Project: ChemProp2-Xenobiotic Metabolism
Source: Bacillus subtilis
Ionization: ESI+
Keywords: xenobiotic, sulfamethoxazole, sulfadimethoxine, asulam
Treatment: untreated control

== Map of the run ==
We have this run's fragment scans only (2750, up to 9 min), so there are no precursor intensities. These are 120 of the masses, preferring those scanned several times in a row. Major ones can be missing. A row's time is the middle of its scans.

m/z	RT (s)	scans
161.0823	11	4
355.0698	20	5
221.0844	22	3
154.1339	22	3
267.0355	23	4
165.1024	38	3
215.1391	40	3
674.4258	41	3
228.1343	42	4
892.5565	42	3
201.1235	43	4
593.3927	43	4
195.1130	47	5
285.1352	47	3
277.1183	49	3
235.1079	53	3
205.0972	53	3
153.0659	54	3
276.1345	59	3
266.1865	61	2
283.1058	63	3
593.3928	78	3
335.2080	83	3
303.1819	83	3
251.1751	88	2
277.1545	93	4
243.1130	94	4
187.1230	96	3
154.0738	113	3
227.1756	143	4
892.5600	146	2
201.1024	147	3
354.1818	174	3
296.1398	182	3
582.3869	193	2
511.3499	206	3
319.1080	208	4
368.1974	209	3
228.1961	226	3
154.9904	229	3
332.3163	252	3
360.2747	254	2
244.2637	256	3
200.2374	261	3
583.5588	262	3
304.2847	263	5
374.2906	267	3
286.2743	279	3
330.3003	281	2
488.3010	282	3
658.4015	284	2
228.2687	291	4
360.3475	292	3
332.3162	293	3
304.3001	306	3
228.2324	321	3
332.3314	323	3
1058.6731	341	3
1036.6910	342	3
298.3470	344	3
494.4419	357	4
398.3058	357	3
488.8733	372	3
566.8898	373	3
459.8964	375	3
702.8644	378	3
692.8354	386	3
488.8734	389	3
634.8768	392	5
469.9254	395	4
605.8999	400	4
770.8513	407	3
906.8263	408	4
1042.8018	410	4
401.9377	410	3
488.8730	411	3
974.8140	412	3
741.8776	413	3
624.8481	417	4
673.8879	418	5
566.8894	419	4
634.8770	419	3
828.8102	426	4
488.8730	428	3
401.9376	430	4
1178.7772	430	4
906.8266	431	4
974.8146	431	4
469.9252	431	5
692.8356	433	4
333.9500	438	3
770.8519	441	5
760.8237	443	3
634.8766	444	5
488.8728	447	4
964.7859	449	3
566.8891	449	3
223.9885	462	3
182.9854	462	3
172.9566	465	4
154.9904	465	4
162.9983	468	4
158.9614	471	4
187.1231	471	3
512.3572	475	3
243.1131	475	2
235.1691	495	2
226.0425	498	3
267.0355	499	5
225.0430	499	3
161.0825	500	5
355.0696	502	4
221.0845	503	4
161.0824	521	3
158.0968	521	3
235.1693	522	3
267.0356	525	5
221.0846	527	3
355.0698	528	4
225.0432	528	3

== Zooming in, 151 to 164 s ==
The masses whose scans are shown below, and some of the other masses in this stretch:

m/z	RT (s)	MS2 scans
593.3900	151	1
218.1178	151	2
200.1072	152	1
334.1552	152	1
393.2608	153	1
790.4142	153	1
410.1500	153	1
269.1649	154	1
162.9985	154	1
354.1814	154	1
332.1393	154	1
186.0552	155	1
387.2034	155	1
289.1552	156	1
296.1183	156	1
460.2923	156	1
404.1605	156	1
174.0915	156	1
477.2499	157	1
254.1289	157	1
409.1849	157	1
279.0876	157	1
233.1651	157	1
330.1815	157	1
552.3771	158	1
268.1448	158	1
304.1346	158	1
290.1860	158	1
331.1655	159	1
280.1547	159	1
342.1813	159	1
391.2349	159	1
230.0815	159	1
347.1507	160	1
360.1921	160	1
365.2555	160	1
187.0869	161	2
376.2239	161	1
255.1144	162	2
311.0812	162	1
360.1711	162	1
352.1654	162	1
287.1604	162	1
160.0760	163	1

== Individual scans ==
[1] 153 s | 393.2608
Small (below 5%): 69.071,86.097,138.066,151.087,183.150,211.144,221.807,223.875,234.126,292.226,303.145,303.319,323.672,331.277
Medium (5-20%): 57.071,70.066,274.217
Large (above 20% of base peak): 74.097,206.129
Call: Low-mass fragments fit 74.097 C4H12N+.

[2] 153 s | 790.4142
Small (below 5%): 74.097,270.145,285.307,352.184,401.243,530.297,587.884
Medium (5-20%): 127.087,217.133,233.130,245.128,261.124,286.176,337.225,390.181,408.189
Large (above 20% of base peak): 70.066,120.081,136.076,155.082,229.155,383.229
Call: Tentatively CCC(C)C(NC(=O)C1CCCN1C(=O)CNC(=O)C1CCCN1C(=O)C(Cc1ccccc1)NC(=O)C1CCCN1C(=O)C(N)Cc1ccc(O)cc1)C(=O)O or a related isomer (C41H55N7O9, [M+H]+).
Annotated peaks:
  408.189: C18H26N5O6+
  390.181: C23H24N3O3+
  337.225: C17H29N4O3+
  286.176: C13H24N3O4+
  261.124: C14H17N2O3+
  245.128: C14H17N2O2+
  233.130: C13H17N2O2+
  229.155: C11H21N2O3+
  217.133: C13H17N2O+
  155.082: C7H11N2O2+
  136.076: C8H10NO+
  127.087: C6H11N2O+
  120.081: C8H10N+
  70.066: C4H8N+

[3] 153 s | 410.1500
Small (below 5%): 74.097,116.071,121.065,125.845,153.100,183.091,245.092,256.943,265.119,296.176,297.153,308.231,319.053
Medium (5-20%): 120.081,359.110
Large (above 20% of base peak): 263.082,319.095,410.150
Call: Ranked ion formulas (unconfirmed): C25H20N3O3+, score 0.55. The first would be C25H19N3O3 as [M+H]+. If C25H20N3O3+: peaks explained: 263.082 C16H11N2O2+, 245.092 C13H13N2O3+, 120.081 C8H10N+, 116.071 C5H10NO2+.

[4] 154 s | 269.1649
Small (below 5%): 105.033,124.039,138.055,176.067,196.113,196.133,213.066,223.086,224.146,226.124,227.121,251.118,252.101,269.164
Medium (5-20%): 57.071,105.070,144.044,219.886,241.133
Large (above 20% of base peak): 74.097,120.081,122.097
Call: Ion C17H21N2O+, likely [M+H]+ of C17H20N2O; structure open.
Annotated peaks:
  269.164: precursor
  241.133: C15H17N2O+ loss of C2H4
  144.044: C9H6NO+
  122.097: C8H12N+
  120.081: C8H10N+
  105.070: C8H9+
  74.097: C4H12N+
  57.071: C4H9+

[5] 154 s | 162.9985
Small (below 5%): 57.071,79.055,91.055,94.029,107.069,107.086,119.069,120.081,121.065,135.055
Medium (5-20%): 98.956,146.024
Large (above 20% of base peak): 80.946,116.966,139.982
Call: Likely inorganic or metal-containing ion.

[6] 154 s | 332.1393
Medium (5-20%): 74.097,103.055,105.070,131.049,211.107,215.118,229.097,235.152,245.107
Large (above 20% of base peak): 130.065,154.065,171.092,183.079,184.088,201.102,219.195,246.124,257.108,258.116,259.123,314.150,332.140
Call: Tentative composition C20H18N3O2+. This ion alone may not settle the call.
Annotated peaks:
  332.140: precursor
  259.123: C18H15N2+ loss of C2H3NO2
  258.116: C18H14N2+•
  257.108: C18H13N2+ loss of C2H5NO2
  201.102: C12H13N2O+
  184.088: C11H10N3+
  183.079: C11H9N3+•
  171.092: C11H11N2+
  154.065: C11H8N+
  131.049: C9H7O+
  130.065: C9H8N+
  105.070: C8H9+
  103.055: C8H7+

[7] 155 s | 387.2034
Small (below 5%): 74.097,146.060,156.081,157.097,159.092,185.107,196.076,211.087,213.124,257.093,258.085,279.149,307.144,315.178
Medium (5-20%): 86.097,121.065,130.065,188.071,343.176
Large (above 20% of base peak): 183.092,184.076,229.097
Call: Ranked ion formulas (unconfirmed): C20H27N4O4+, score 0.30. Low-mass fragments fit 130.065 C9H8N+, 121.065 C8H9O+.

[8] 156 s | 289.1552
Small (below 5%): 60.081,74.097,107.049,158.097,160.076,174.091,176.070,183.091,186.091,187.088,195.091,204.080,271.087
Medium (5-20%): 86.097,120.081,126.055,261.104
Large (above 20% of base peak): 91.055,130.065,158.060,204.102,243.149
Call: Ion C16H21N2O3+, likely [M+H]+ of C16H20N2O3; structure open.
Annotated peaks:
  243.149: C15H19N2O+ loss of CH2O2
  204.102: C12H14NO2+ loss of C4H7NO
  176.070: C10H10NO2+
  158.060: C10H8NO+
  130.065: C9H8N+
  126.055: C6H8NO2+
  120.081: C8H10N+
  91.055: C7H7+
  86.097: C5H12N+

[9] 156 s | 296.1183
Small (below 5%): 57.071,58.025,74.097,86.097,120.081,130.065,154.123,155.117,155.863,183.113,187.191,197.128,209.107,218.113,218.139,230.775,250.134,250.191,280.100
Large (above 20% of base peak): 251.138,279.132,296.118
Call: Tentative composition C20H14N3+. This ion alone may not settle the call.

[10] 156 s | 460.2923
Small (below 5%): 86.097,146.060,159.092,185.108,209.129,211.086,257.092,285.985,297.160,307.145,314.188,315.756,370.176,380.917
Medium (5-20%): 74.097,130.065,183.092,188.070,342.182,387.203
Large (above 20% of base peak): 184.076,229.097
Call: Low-mass fragments fit 130.065 C9H8N+.

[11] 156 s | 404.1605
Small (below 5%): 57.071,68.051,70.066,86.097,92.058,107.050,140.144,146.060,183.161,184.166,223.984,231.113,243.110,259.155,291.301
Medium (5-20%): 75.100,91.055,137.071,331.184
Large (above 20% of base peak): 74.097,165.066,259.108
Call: Low-mass fragments fit 137.071 C7H9N2O+, 91.055 C7H7+.

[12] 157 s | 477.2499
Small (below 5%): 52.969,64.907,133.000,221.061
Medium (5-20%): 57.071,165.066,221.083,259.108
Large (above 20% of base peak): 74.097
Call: Ranked ion formulas (unconfirmed): C27H33N4O4+, score 0.19. Low-mass fragments fit 165.066 C8H9N2O2+, 74.097 C4H12N+.

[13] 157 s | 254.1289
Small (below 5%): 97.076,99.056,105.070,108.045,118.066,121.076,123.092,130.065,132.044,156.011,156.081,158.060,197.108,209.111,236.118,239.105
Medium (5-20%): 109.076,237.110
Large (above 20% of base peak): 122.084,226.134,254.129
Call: Tentative composition C15H16N3O+.
Annotated peaks:
  254.129: precursor
  226.134: C14H16N3+ loss of CO
  197.108: C13H13N2+ loss of C2H3NO
  122.084: C7H10N2+•
  118.066: C8H8N+
  109.076: C6H9N2+

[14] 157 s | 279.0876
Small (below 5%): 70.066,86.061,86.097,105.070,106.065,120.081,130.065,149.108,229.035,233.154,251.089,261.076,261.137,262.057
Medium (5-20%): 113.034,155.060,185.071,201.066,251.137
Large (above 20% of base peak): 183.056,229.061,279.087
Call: Ion C15H11N4O2+, likely [M+H]+ of C15H10N4O2; structure open. Likely class: Harmala alkaloids.
Annotated peaks:
  279.087: precursor
  201.066: C11H9N2O2+ loss of C4H2N2
  185.071: C11H9N2O+ loss of C4H2N2O
  183.056: C11H7N2O+ loss of C4H4N2O
  155.060: C10H7N2+
  130.065: C9H8N+
  113.034: C4H5N2O2+
Candidates for C15H10N4O2 [M+H]+, with the chance of each:
  O=C(c1cnc[nH]1)c1nccc2c1[nH]c1ccc(O)cc12 (in silico), p=0.16
  O=C(c1cnc[nH]1)c1nc(O)cc2c1[nH]c1ccccc12 (in silico), p=0.03
  something else, p=0.81

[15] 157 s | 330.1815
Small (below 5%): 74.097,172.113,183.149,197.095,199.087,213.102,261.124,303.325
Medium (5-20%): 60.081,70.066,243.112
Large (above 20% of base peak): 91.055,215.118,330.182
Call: Tentative composition C18H24N3O3+.
Annotated peaks:
  330.182: precursor
  243.112: C14H15N2O2+ loss of C4H9NO
  215.118: C13H15N2O+
  91.055: C7H7+
  70.066: C4H8N+
  60.081: C3H10N+

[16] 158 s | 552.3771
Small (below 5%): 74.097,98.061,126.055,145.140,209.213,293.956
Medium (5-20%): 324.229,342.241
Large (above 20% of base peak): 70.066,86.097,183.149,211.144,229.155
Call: Ion C28H50N5O6+, likely [M+H]+ of C28H49N5O6; structure open. Likely class: Carboxylic acids and derivatives.
Annotated peaks:
  324.229: C17H30N3O3+
  229.155: C11H21N2O3+
  211.144: C11H19N2O2+
  183.149: C10H19N2O+
  86.097: C5H12N+
  70.066: C4H8N+
Candidates for C28H49N5O6 [M+H]+, with the chance of each:
  CC(C)CC(N)C(=O)N1CCCC1C(=O)NC(CC(C)C)C(=O)N1CCCC1C(=O)NC(CC(C)C)C(=O)O, p=0.22
  CCC(C)C(N)C(=O)N1CCCC1C(=O)NC(C(=O)N1CCCC1C(=O)NC(C(=O)O)C(C)CC)C(C)CC (in silico), p=0.14
  something else, p=0.64

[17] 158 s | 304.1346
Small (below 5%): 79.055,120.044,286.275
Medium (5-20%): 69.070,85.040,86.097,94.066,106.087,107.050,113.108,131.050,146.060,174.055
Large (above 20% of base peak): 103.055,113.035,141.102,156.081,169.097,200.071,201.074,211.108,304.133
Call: Low-mass fragments fit 169.097 C8H13N2O2+, 156.081 C11H10N+, 141.102 C7H13N2O+, 113.108 C6H13N2+, 113.035 C4H5N2O2+, 107.050 C7H7O+, 106.087 C4H12NO2+, 103.055 C8H7+, 94.066 C6H8N+, 86.097 C5H12N+, 85.040 C3H5N2O+, 69.070 C5H9+.

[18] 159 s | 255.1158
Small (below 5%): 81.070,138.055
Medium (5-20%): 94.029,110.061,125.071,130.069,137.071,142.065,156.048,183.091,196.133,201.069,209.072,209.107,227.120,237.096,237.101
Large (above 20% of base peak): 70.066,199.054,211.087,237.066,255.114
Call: Losses from the precursor: C4H8 to 199.054. Low-mass fragments fit 137.071 C7H9N2O+, 125.071 C6H9N2O+, 110.061 C6H8NO+, 94.029 C5H4NO+.

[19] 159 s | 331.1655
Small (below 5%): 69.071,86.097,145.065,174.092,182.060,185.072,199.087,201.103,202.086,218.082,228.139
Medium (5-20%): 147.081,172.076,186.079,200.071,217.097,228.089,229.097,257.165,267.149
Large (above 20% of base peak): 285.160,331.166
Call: The ion is C18H23N2O4+. Likely class: Carboxylic acids and derivatives.
Annotated peaks:
  331.166: precursor
  285.160: C17H21N2O2+ loss of CH2O2
  267.149: C17H19N2O+ loss of CH2O2 + H2O
  257.165: C16H21N2O+ loss of C2H2O3
  229.097: C13H13N2O2+
  228.089: C13H12N2O2+•
  217.097: C12H13N2O2+
  200.071: C12H10NO2+
  199.087: C12H11N2O+
  174.092: C11H12NO+
  172.076: C11H10NO+
  147.081: C10H11O+
  145.065: C10H9O+
  69.071: C5H9+

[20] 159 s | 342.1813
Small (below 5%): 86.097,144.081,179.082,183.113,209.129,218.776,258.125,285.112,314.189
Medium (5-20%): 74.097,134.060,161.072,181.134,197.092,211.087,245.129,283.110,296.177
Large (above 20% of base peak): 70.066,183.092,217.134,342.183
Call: Ion C19H24N3O3+, likely [M+H]+ of C19H23N3O3; structure open.
Annotated peaks:
  342.183: precursor
  296.177: C18H22N3O+ loss of CH2O2
  258.125: C14H16N3O2+ loss of C5H8O
  245.129: C14H17N2O2+ loss of C5H7NO
  217.134: C13H17N2O+
  211.087: C13H11N2O+
  209.129: C11H17N2O2+
  197.092: C9H13N2O3+
  183.113: C9H15N2O2+
  183.092: C12H11N2+
  181.134: C10H17N2O+
  179.082: C9H11N2O2+
  161.072: C9H9N2O+
  144.081: C10H10N+
  134.060: C8H8NO+
  86.097: C5H12N+
  74.097: C4H12N+
  70.066: C4H8N+

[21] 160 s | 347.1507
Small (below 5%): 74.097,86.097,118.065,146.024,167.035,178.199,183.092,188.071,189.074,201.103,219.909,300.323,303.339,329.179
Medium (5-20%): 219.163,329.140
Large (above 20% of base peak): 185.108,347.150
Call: Tentative composition C20H19N4O2+.
Annotated peaks:
  347.150: precursor
  329.140: C20H17N4O+ loss of H2O
  185.108: C12H13N2+

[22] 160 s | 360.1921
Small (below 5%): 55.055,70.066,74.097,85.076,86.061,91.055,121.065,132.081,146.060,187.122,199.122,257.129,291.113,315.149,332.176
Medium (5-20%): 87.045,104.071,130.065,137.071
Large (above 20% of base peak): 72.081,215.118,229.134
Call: The ion is C19H26N3O4+. This ion alone may not settle the call.
Annotated peaks:
  229.134: C14H17N2O+
  215.118: C13H15N2O+
  137.071: C7H9N2O+
  130.065: C9H8N+
  104.071: C4H10NO2+
  87.045: C4H7O2+
  74.097: C4H12N+
  72.081: C4H10N+

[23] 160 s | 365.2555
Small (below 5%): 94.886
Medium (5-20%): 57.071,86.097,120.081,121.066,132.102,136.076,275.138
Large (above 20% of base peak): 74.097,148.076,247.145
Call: Low-mass fragments fit 148.076 C9H10NO+, 136.076 C8H10NO+, 132.102 C6H14NO2+, 120.081 C8H10N+, 86.097 C5H12N+.

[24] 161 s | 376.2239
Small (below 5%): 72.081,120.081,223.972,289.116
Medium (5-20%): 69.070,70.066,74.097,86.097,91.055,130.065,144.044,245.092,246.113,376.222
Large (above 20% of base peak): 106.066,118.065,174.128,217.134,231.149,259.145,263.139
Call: Tentative composition C20H30N3O4+. Likely class: Carboxylic acids and derivatives.
Annotated peaks:
  376.222: precursor
  263.139: C14H19N2O3+
  259.145: C15H19N2O2+
  246.113: C14H16NO3+
  245.092: C13H13N2O3+
  231.149: C14H19N2O+
  217.134: C13H17N2O+
  174.128: C12H16N+
  130.065: C9H8N+
  118.065: C8H8N+
  106.066: C7H8N+
  91.055: C7H7+
  86.097: C5H12N+
  74.097: C4H12N+
  72.081: C4H10N+
  70.066: C4H8N+
  69.070: C5H9+

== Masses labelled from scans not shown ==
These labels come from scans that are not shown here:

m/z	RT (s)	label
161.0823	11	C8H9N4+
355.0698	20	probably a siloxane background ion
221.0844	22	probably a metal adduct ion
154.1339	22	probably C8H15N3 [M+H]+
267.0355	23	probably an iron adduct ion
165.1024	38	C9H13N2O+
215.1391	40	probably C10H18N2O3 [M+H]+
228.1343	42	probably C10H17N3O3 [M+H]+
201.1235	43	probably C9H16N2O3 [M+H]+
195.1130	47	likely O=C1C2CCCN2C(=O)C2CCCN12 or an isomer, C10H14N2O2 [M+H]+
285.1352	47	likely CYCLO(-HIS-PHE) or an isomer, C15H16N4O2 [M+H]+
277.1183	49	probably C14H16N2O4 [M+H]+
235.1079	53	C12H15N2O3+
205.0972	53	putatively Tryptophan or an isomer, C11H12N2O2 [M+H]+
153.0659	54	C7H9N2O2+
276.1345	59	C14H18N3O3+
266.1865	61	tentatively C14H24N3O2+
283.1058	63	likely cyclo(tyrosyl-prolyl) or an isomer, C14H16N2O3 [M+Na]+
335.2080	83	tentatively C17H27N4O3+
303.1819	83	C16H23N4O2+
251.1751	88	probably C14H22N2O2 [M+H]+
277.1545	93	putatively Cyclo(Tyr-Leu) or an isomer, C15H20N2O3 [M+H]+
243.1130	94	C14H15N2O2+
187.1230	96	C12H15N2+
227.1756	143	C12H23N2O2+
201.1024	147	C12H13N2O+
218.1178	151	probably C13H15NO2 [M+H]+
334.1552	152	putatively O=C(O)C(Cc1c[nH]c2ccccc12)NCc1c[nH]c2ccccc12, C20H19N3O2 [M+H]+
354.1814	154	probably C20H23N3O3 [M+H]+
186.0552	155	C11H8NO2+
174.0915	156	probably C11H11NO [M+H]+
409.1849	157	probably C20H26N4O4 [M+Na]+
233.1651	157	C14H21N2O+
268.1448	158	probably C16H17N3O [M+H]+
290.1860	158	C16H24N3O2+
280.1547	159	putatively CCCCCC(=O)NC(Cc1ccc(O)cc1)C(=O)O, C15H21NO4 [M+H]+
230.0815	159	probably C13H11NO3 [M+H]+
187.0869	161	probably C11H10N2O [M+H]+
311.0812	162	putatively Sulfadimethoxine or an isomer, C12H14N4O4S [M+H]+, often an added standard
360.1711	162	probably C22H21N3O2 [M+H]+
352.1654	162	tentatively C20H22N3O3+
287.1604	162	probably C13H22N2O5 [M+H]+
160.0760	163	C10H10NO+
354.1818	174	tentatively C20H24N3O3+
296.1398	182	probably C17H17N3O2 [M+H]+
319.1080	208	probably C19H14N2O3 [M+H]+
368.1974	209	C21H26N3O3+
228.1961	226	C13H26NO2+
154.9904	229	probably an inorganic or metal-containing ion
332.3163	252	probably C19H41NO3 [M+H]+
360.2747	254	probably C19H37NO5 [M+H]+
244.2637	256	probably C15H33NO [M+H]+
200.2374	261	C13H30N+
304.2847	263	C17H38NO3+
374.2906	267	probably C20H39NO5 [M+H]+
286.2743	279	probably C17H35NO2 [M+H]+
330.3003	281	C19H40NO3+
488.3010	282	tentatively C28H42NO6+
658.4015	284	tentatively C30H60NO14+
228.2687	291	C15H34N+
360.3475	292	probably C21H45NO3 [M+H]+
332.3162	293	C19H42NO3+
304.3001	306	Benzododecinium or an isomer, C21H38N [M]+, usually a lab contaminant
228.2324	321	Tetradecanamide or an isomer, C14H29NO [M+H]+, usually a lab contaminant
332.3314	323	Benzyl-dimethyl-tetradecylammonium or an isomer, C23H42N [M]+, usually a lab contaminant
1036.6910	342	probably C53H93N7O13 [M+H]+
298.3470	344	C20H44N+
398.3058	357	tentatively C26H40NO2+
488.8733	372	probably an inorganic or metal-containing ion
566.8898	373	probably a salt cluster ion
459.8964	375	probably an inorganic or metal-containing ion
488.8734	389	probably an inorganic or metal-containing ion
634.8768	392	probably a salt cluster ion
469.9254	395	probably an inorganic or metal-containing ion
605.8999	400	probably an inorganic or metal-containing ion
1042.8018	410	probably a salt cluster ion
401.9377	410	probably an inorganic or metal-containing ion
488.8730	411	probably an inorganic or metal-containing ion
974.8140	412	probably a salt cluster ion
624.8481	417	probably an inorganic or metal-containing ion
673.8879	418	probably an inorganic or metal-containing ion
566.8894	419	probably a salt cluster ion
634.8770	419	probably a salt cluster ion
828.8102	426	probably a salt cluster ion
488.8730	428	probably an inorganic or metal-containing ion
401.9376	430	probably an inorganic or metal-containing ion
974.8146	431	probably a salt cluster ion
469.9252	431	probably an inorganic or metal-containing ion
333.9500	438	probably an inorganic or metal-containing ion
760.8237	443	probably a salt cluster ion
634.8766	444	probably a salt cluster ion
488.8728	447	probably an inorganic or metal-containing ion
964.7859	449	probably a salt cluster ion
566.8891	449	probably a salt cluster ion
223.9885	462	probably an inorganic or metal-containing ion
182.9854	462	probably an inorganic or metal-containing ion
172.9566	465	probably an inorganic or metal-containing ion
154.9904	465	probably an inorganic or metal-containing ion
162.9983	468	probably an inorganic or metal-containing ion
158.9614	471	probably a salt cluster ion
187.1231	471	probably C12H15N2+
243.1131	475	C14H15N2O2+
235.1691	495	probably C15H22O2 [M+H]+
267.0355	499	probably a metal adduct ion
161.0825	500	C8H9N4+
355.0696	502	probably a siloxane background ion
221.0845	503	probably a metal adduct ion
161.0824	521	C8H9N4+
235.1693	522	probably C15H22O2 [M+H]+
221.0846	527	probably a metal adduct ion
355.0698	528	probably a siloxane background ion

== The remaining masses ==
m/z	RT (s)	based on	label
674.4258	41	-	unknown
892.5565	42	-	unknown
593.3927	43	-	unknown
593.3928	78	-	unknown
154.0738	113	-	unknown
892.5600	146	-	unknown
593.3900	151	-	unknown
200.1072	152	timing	probably [M+H-H2O]+ of the molecule that gives 218.1178 (C13H15NO2)
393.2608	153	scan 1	unknown
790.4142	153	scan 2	tentatively CCC(C)C(NC(=O)C1CCCN1C(=O)CNC(=O)C1CCCN1C(=O)C(Cc1ccccc1)NC(=O)C1CCCN1C(=O)C(N)Cc1ccc(O)cc1)C(=O)O or an isomer, C41H55N7O9 [M+H]+
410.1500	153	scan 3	unknown
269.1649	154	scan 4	probably C17H20N2O [M+H]+
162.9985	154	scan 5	probably an inorganic or metal-containing ion
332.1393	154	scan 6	tentatively C20H18N3O2+
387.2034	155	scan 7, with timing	probably [M+H]+ of the molecule that gives 409.1849 (C20H26N4O4)
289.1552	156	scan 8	probably C16H20N2O3 [M+H]+
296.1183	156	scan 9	tentatively C20H14N3+
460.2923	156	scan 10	unknown
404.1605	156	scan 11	unknown
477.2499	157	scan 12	unknown
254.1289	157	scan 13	tentatively C15H16N3O+
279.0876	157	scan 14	probably C15H10N4O2 [M+H]+
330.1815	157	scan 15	tentatively C18H24N3O3+
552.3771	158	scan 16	probably C28H49N5O6 [M+H]+
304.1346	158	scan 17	unknown
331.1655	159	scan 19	C18H23N2O4+
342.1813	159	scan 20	probably C19H23N3O3 [M+H]+
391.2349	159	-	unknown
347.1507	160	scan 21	tentatively C20H19N4O2+
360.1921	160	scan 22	probably C19H26N3O4+
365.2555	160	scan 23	unknown
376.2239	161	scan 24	tentatively C20H30N3O4+
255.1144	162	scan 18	unknown
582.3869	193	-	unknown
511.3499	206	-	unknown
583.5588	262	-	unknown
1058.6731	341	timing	probably [M+Na]+ of the molecule that gives 1036.6910 (C53H93N7O13)
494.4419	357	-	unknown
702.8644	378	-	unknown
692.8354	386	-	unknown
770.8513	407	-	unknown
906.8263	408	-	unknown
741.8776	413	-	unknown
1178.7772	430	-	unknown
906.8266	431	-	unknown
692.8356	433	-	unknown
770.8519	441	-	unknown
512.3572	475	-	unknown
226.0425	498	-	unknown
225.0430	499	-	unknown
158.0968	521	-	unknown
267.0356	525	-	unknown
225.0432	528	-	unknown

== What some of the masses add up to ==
- At 151 s, 2 masses probably come from one molecule, C13H15NO2: 218.1178 [M+H]+ and 200.1072 [M+H-H2O]+.
- At 157 s, 2 masses probably come from one molecule, C20H26N4O4: 409.1849 [M+Na]+ and 387.2034 [M+H]+.
- At 342 s, 2 masses probably come from one molecule, C53H93N7O13: 1036.6910 [M+H]+ and 1058.6731 [M+Na]+.